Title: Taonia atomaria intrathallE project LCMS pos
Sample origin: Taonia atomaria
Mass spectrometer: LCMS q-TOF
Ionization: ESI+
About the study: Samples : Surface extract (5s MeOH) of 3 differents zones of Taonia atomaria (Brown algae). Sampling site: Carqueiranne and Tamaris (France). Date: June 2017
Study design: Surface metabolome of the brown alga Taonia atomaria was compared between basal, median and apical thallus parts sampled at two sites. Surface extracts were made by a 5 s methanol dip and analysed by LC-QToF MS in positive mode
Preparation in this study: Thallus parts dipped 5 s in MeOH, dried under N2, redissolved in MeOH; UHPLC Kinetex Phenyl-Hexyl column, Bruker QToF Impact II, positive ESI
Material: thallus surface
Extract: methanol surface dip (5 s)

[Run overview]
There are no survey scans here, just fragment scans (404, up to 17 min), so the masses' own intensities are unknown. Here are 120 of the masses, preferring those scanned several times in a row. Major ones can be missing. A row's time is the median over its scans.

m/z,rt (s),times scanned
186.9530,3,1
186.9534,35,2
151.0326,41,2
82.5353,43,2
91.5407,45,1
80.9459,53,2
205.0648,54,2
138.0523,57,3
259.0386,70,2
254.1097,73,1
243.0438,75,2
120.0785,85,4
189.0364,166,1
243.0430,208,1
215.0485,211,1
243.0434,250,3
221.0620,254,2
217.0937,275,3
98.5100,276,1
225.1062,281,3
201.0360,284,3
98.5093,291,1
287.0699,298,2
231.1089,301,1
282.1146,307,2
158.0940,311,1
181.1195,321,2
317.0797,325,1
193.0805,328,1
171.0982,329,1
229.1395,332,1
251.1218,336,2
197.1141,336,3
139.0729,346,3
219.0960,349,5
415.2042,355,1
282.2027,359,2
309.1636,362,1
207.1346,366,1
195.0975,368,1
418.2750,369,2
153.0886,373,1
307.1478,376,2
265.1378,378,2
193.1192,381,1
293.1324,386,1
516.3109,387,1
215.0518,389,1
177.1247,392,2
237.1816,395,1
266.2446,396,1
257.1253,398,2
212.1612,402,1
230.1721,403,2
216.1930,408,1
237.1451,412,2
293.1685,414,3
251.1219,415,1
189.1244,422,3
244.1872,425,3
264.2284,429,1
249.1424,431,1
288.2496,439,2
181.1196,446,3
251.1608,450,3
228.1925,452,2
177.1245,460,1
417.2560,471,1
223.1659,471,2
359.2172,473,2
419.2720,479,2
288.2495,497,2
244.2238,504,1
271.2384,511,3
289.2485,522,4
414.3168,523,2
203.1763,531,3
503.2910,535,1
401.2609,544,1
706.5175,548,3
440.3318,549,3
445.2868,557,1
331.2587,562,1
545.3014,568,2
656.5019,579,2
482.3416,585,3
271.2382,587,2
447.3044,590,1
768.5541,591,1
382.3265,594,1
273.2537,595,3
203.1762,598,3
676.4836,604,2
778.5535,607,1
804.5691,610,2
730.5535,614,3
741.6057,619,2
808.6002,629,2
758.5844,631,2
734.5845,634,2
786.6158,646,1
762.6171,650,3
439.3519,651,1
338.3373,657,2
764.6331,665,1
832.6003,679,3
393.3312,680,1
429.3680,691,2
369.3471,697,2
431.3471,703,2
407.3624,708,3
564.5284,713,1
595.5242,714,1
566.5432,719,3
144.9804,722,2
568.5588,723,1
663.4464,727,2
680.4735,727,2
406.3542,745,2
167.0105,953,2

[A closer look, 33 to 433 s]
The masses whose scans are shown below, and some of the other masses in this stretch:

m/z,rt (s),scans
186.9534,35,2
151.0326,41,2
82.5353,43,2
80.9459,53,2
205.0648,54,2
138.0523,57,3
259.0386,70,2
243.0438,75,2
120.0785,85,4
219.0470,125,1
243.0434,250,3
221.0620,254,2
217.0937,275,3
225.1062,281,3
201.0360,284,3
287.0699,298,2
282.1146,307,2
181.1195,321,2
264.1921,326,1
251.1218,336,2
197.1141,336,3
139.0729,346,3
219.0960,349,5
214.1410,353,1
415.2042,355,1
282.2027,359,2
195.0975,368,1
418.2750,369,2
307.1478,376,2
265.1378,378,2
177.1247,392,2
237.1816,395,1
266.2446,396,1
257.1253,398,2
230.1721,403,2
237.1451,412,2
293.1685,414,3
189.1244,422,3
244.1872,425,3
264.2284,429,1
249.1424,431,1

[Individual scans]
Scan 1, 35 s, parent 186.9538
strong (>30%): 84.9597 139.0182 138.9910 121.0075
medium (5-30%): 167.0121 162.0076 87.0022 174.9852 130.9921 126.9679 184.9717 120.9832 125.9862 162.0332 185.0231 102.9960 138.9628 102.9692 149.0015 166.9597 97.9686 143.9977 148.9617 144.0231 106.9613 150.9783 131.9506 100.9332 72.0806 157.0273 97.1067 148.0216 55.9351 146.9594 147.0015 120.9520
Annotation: Probably not a sample metabolite as such: calcium adduct ion, CaC8H3OS+. Estimated probability 0.72.

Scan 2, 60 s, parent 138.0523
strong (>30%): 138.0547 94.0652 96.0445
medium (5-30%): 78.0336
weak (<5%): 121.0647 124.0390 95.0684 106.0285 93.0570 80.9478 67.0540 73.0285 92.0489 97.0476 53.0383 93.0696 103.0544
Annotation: Best ion formula, uncertain: C7H8NO2+. This scan alone may not settle the call. Estimated probability 0.63.
Peak assignments:
67.0540: C5H7+ loss of C2HNO2
78.0336: C5H4N+ loss of C2H4O2
94.0652: C6H8N+ loss of CO2
96.0445: C5H6NO+ loss of C2H2O
106.0285: C6H4NO+ loss of CH4O
124.0390: C6H6NO2+ loss of CH2
138.0547: precursor

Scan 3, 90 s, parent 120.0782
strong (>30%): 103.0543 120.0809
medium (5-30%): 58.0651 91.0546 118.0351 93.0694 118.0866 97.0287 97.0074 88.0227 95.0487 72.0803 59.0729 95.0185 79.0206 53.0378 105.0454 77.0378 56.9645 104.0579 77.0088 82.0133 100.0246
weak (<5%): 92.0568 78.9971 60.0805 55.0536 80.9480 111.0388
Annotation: Composition C8H10N+; not identified further. Estimated probability 0.92.
Peak assignments:
53.0378: C4H5+ loss of C4H5N
77.0378: C6H5+ loss of C2H5N
91.0546: C7H7+ loss of CH3N
93.0694: C7H9+ loss of HCN
103.0543: C8H7+ loss of NH3
120.0809: precursor

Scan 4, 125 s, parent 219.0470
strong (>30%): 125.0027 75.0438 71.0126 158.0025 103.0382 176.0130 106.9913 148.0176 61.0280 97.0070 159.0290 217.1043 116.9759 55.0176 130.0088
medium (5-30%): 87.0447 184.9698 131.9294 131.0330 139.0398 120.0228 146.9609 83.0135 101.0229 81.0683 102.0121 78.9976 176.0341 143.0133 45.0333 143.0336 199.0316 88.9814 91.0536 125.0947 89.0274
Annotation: Composition C8H11O7+; not identified further. This scan alone may not settle the call. Some main peaks are unassigned, so the spectrum may be mixed.

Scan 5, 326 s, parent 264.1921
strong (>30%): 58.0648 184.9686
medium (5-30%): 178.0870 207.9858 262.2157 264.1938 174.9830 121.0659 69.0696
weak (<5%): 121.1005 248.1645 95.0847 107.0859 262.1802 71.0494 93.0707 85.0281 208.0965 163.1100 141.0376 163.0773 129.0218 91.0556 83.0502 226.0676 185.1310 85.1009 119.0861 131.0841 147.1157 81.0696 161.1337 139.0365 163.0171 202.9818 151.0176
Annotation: Best ion formula, uncertain: C16H26NO2+. This scan alone may not settle the call. Estimated probability 0.75.
Peak assignments:
58.0648: C3H8N+
69.0696: C5H9+
71.0494: C4H7O+
85.0281: C4H5O2+
93.0707: C7H9+
95.0847: C7H11+
107.0859: C8H11+
178.0870: C10H12NO2+ loss of C6H14
248.1645: C15H22NO2+ loss of CH4
264.1938: precursor

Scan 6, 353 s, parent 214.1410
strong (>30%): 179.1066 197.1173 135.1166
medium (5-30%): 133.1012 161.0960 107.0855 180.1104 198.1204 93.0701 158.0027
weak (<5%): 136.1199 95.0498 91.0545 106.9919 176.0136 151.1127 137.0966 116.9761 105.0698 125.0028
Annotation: [M+NH4]+ of C11H16O3, probably Loliolide, CC1(C)CC(O)CC2(C)OC(=O)C=C12. Estimated probability 0.73.
Structure candidates for C11H16O3 [M+NH4]+, most likely first:
Loliolide, CC1(C)CC(O)CC2(C)OC(=O)C=C12 (0.73)
8-hydroxy-5,5-dimethyl-4-oxatricyclo[5.2.1.02,6]decan-3-one, CC1(C)OC(=O)C2C3CC(O)C(C3)C21 (0.07)
none of these (0.20)
Peak assignments:
91.0545: C7H7+
93.0701: C7H9+
95.0498: C6H7O+
107.0855: C8H11+
135.1166: C10H15+ loss of CH5NO3
161.0960: C11H13O+ loss of 2 H2O + NH3
179.1066: C11H15O2+ loss of H2O + NH3
197.1173: C11H17O3+ loss of NH3

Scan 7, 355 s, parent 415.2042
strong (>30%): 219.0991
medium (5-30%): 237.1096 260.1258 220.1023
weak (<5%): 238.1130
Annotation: Appears at about the same time as scan 6, and together they fit one molecule, C11H16O3, as [M+NH4]+ there and [2M+Na]+ here. That would make the ion C22H32NaO6+.
Peak assignments:
219.0991: C11H16NaO3+
237.1096: C11H18NaO4+

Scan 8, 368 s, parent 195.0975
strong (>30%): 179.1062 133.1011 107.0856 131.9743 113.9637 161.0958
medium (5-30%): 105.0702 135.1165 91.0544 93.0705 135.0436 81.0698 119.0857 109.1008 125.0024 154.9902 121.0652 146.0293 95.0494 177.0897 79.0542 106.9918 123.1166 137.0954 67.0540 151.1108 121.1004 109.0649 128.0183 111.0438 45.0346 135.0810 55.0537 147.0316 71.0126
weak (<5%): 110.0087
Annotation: Best ion formula, uncertain: C9H16NaO3+. This spectrum alone may not be enough to confirm it. Some main peaks are unassigned, so the spectrum may be mixed.

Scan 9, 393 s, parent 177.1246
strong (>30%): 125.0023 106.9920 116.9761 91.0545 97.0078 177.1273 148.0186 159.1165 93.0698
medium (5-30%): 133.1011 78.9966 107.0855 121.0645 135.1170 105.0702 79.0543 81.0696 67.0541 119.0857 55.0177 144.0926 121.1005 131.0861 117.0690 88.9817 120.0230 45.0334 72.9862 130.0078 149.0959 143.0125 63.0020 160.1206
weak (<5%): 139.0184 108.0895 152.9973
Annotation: Likely formula C12H16O ([M+H]+, ion C12H17O+). Some main peaks are unassigned, so the spectrum may be mixed.

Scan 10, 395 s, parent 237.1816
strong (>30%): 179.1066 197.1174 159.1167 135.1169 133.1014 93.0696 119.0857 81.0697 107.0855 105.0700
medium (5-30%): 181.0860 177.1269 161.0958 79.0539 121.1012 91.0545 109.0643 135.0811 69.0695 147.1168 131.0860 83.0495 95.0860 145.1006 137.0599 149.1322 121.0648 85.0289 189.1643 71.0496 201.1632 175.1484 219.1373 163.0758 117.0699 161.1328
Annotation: Likely formula C15H24O2 ([M+H]+, ion C15H25O2+). Estimated probability 0.91.
Peak assignments:
69.0695: C5H9+
71.0496: C4H7O+
79.0539: C6H7+
81.0697: C6H9+
83.0495: C5H7O+
85.0289: C4H5O2+
91.0545: C7H7+
93.0696: C7H9+
95.0860: C7H11+
105.0700: C8H9+
107.0855: C8H11+
109.0643: C7H9O+
117.0699: C9H9+
119.0857: C9H11+
121.0648: C8H9O+
135.0811: C9H11O+
135.1169: C10H15+
137.0599: C8H9O2+
147.1168: C11H15+ loss of C4H10O2
149.1322: C11H17+ loss of C4H8O2
159.1167: C12H15+
161.1328: C12H17+ loss of C3H8O2
175.1484: C13H19+ loss of C2H6O2
177.1269: C12H17O+ loss of C3H8O
179.1066: C11H15O2+ loss of C4H10
189.1643: C14H21+ loss of CH4O2
201.1632: C15H21+ loss of 2 H2O

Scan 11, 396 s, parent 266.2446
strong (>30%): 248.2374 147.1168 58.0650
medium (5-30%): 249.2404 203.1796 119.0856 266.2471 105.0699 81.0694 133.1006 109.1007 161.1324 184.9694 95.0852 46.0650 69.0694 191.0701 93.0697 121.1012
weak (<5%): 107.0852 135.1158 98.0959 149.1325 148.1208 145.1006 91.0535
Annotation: Composition C17H32NO+; not identified further. Estimated probability 1.00.
Peak assignments:
46.0650: C2H8N+
58.0650: C3H8N+
69.0694: C5H9+
81.0694: C6H9+
93.0697: C7H9+
95.0852: C7H11+
98.0959: C6H12N+
105.0699: C8H9+
107.0852: C8H11+
109.1007: C8H13+
119.0856: C9H11+
149.1325: C11H17+
203.1796: C15H23+
248.2374: C17H30N+ loss of H2O
266.2471: precursor

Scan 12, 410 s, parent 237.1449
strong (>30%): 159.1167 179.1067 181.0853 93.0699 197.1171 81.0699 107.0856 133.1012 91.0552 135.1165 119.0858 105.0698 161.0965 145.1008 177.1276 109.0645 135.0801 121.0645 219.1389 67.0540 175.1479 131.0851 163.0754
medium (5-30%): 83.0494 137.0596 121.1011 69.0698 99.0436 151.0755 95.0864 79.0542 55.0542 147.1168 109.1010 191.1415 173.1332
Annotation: Composition C14H21O3+; not identified further. Estimated probability 0.92.
Peak assignments:
55.0542: C4H7+
67.0540: C5H7+
69.0698: C5H9+
79.0542: C6H7+
81.0699: C6H9+
83.0494: C5H7O+
91.0552: C7H7+
93.0699: C7H9+
95.0864: C7H11+
99.0436: C5H7O2+
105.0698: C8H9+
107.0856: C8H11+
109.0645: C7H9O+
109.1010: C8H13+
119.0858: C9H11+
121.0645: C8H9O+
131.0851: C10H11+
135.0801: C9H11O+
135.1165: C10H15+
137.0596: C8H9O2+
145.1008: C11H13+ loss of C3H8O3
147.1168: C11H15+ loss of C3H6O3
151.0755: C9H11O2+ loss of C5H10O
159.1167: C12H15+ loss of C2H6O3
161.0965: C11H13O+ loss of C3H8O2
163.0754: C10H11O2+ loss of C4H10O
173.1332: C13H17+ loss of CH2O2 + H2O
175.1479: C13H19+ loss of CH2O3
177.1276: C12H17O+ loss of C2H4O2
179.1067: C11H15O2+ loss of C3H6O
181.0853: C10H13O3+ loss of C4H8
197.1171: C11H17O3+ loss of C3H4
219.1389: C14H19O2+ loss of H2O

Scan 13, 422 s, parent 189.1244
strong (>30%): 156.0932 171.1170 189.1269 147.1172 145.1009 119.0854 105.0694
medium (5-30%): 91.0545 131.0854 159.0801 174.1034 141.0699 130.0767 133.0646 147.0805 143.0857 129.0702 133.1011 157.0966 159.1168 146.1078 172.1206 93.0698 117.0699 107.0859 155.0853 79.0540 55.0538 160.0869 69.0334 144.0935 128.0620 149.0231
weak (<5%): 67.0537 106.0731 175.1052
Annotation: Composition C13H17O+; not identified further. Estimated probability 1.00.
Peak assignments:
55.0538: C4H7+
67.0537: C5H7+
69.0334: C4H5O+
79.0540: C6H7+
91.0545: C7H7+ loss of C6H10O
93.0698: C7H9+ loss of C6H8O
105.0694: C8H9+ loss of C5H8O
107.0859: C8H11+ loss of C5H6O
117.0699: C9H9+ loss of C4H8O
119.0854: C9H11+ loss of C4H6O
129.0702: C10H9+ loss of C3H8O
131.0854: C10H11+ loss of C3H6O
133.0646: C9H9O+ loss of C4H8
141.0699: C11H9+
143.0857: C11H11+ loss of C2H6O
145.1009: C11H13+ loss of C2H4O
147.0805: C10H11O+ loss of C3H6
147.1172: C11H15+ loss of C2H2O
155.0853: C12H11+
156.0932: C12H12+•
159.0801: C11H11O+ loss of C2H6
159.1168: C12H15+ loss of CH2O
171.1170: C13H15+ loss of H2O
174.1034: C12H14O+•
189.1269: precursor

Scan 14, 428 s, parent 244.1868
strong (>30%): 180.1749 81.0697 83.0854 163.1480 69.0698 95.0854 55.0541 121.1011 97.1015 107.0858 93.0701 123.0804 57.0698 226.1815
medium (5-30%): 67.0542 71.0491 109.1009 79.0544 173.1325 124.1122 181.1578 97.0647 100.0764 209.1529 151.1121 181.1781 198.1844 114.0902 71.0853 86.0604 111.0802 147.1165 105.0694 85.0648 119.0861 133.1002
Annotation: Likely formula C13H25NO3 ([M+H]+, ion C13H26NO3+). Estimated probability 0.97. Likely class: Fatty Acyls.
Structure candidates for C13H25NO3 [M+H]+, most likely first:
13-amino-13-oxotridecanoic acid, NC(=O)CCCCCCCCCCCC(=O)O (in silico) (0.19)
none of these (0.81)
Peak assignments:
55.0541: C4H7+
57.0698: C4H9+
67.0542: C5H7+
69.0698: C5H9+
71.0491: C4H7O+
71.0853: C5H11+
79.0544: C6H7+
81.0697: C6H9+
83.0854: C6H11+
85.0648: C5H9O+
86.0604: C4H8NO+
93.0701: C7H9+
95.0854: C7H11+
97.0647: C6H9O+
97.1015: C7H13+
100.0764: C5H10NO+
105.0694: C8H9+
107.0858: C8H11+
109.1009: C8H13+
111.0802: C7H11O+
119.0861: C9H11+
123.0804: C8H11O+
124.1122: C8H14N+
147.1165: C11H15+
151.1121: C10H15O+
163.1480: C12H19+
173.1325: C13H17+
180.1749: C12H22N+ loss of CH2O2 + H2O
181.1578: C12H21O+ loss of CH5NO2
198.1844: C12H24NO+ loss of CH2O2
209.1529: C13H21O2+ loss of H2O + NH3

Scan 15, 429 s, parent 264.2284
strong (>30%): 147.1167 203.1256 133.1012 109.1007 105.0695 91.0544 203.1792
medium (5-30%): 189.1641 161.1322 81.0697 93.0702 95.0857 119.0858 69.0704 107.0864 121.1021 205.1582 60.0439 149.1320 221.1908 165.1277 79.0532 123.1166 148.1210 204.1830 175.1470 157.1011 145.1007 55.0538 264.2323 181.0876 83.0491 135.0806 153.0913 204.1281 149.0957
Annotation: Best ion formula, uncertain: C17H30NO+. Estimated probability 0.78.
Peak assignments:
55.0538: C4H7+
60.0439: C2H6NO+
69.0704: C5H9+
81.0697: C6H9+
83.0491: C5H7O+
91.0544: C7H7+
93.0702: C7H9+
95.0857: C7H11+
105.0695: C8H9+
107.0864: C8H11+
109.1007: C8H13+
119.0858: C9H11+
123.1166: C9H15+
135.0806: C9H11O+
145.1007: C11H13+
147.1167: C11H15+
149.0957: C10H13O+
149.1320: C11H17+
161.1322: C12H17+
165.1277: C11H17O+ loss of C6H13N
189.1641: C14H21+ loss of C3H9NO
203.1792: C15H23+ loss of C2H7NO
205.1582: C14H21O+ loss of C3H9N
221.1908: C15H25O+ loss of C2H5N
264.2323: precursor

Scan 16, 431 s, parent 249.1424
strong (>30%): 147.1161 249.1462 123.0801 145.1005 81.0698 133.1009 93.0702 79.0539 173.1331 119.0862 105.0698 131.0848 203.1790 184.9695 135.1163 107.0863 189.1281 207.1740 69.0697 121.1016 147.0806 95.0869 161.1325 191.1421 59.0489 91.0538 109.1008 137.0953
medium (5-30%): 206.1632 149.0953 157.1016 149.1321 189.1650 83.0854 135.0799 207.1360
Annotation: Best ion formula, uncertain: C13H22NaO3+. This ion alone may not settle the call. Estimated probability 0.78.
Peak assignments:
59.0489: C3H7O+
69.0697: C5H9+
79.0539: C6H7+
81.0698: C6H9+
83.0854: C6H11+
91.0538: C7H7+
93.0702: C7H9+
105.0698: C8H9+
107.0863: C8H11+
109.1008: C8H13+
119.0862: C9H11+
123.0801: C8H11O+
131.0848: C10H11+
135.0799: C9H11O+
135.1163: C10H15+
137.0953: C9H13O+
145.1005: C11H13+
147.0806: C10H11O+
147.1161: C11H15+
149.0953: C10H13O+
149.1321: C11H17+
157.1016: C12H13+
161.1325: C12H17+
173.1331: C13H17+
189.1281: C13H17O+
191.1421: C13H19O+
207.1360: C11H20NaO2+ loss of C2H2O
249.1462: precursor

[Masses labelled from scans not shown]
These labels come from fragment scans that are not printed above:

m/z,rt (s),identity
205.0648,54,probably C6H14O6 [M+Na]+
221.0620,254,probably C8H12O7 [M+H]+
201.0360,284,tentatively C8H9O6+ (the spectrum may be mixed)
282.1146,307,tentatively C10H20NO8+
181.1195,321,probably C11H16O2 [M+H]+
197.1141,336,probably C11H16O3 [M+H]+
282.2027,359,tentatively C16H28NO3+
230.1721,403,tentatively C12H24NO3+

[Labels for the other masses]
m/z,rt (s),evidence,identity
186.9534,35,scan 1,probably a calcium adduct ion
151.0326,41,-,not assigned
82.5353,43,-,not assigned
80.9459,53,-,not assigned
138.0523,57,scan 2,tentatively C7H8NO2+
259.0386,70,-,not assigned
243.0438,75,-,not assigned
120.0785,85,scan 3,C8H10N+
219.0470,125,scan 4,probably C8H11O7+ (the spectrum may be mixed)
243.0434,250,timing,probably [M+Na]+ of the molecule that gives 221.0620 (C8H12O7)
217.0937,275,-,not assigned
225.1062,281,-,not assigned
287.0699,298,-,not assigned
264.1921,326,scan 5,tentatively C16H26NO2+
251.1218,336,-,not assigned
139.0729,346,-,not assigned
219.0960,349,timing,probably [M+Na]+ of the molecule that gives 214.1410 (likely Loliolide)
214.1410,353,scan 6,"likely Loliolide, C11H16O3 [M+NH4]+"
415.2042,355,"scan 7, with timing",probably [2M+Na]+ of the molecule that gives 214.1410 (likely Loliolide)
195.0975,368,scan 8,tentatively C9H16NaO3+ (the spectrum may be mixed)
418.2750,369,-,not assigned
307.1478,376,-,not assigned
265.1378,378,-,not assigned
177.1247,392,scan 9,probably C12H16O [M+H]+ (the spectrum may be mixed)
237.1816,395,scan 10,probably C15H24O2 [M+H]+
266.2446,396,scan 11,C17H32NO+
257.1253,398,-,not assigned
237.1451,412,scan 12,C14H21O3+
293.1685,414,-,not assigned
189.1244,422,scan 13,C13H17O+
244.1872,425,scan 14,probably C13H25NO3 [M+H]+
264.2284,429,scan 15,tentatively C17H30NO+
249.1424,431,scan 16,tentatively C13H22NaO3+

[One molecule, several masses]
- At 254 s, 2 masses probably come from one molecule, C8H12O7: 221.0620 [M+H]+ and 243.0434 [M+Na]+.
- At 353 s, 3 masses probably come from one molecule, likely Loliolide (C11H16O3): 214.1410 [M+NH4]+, 219.0960 [M+Na]+ and 415.2042 [2M+Na]+.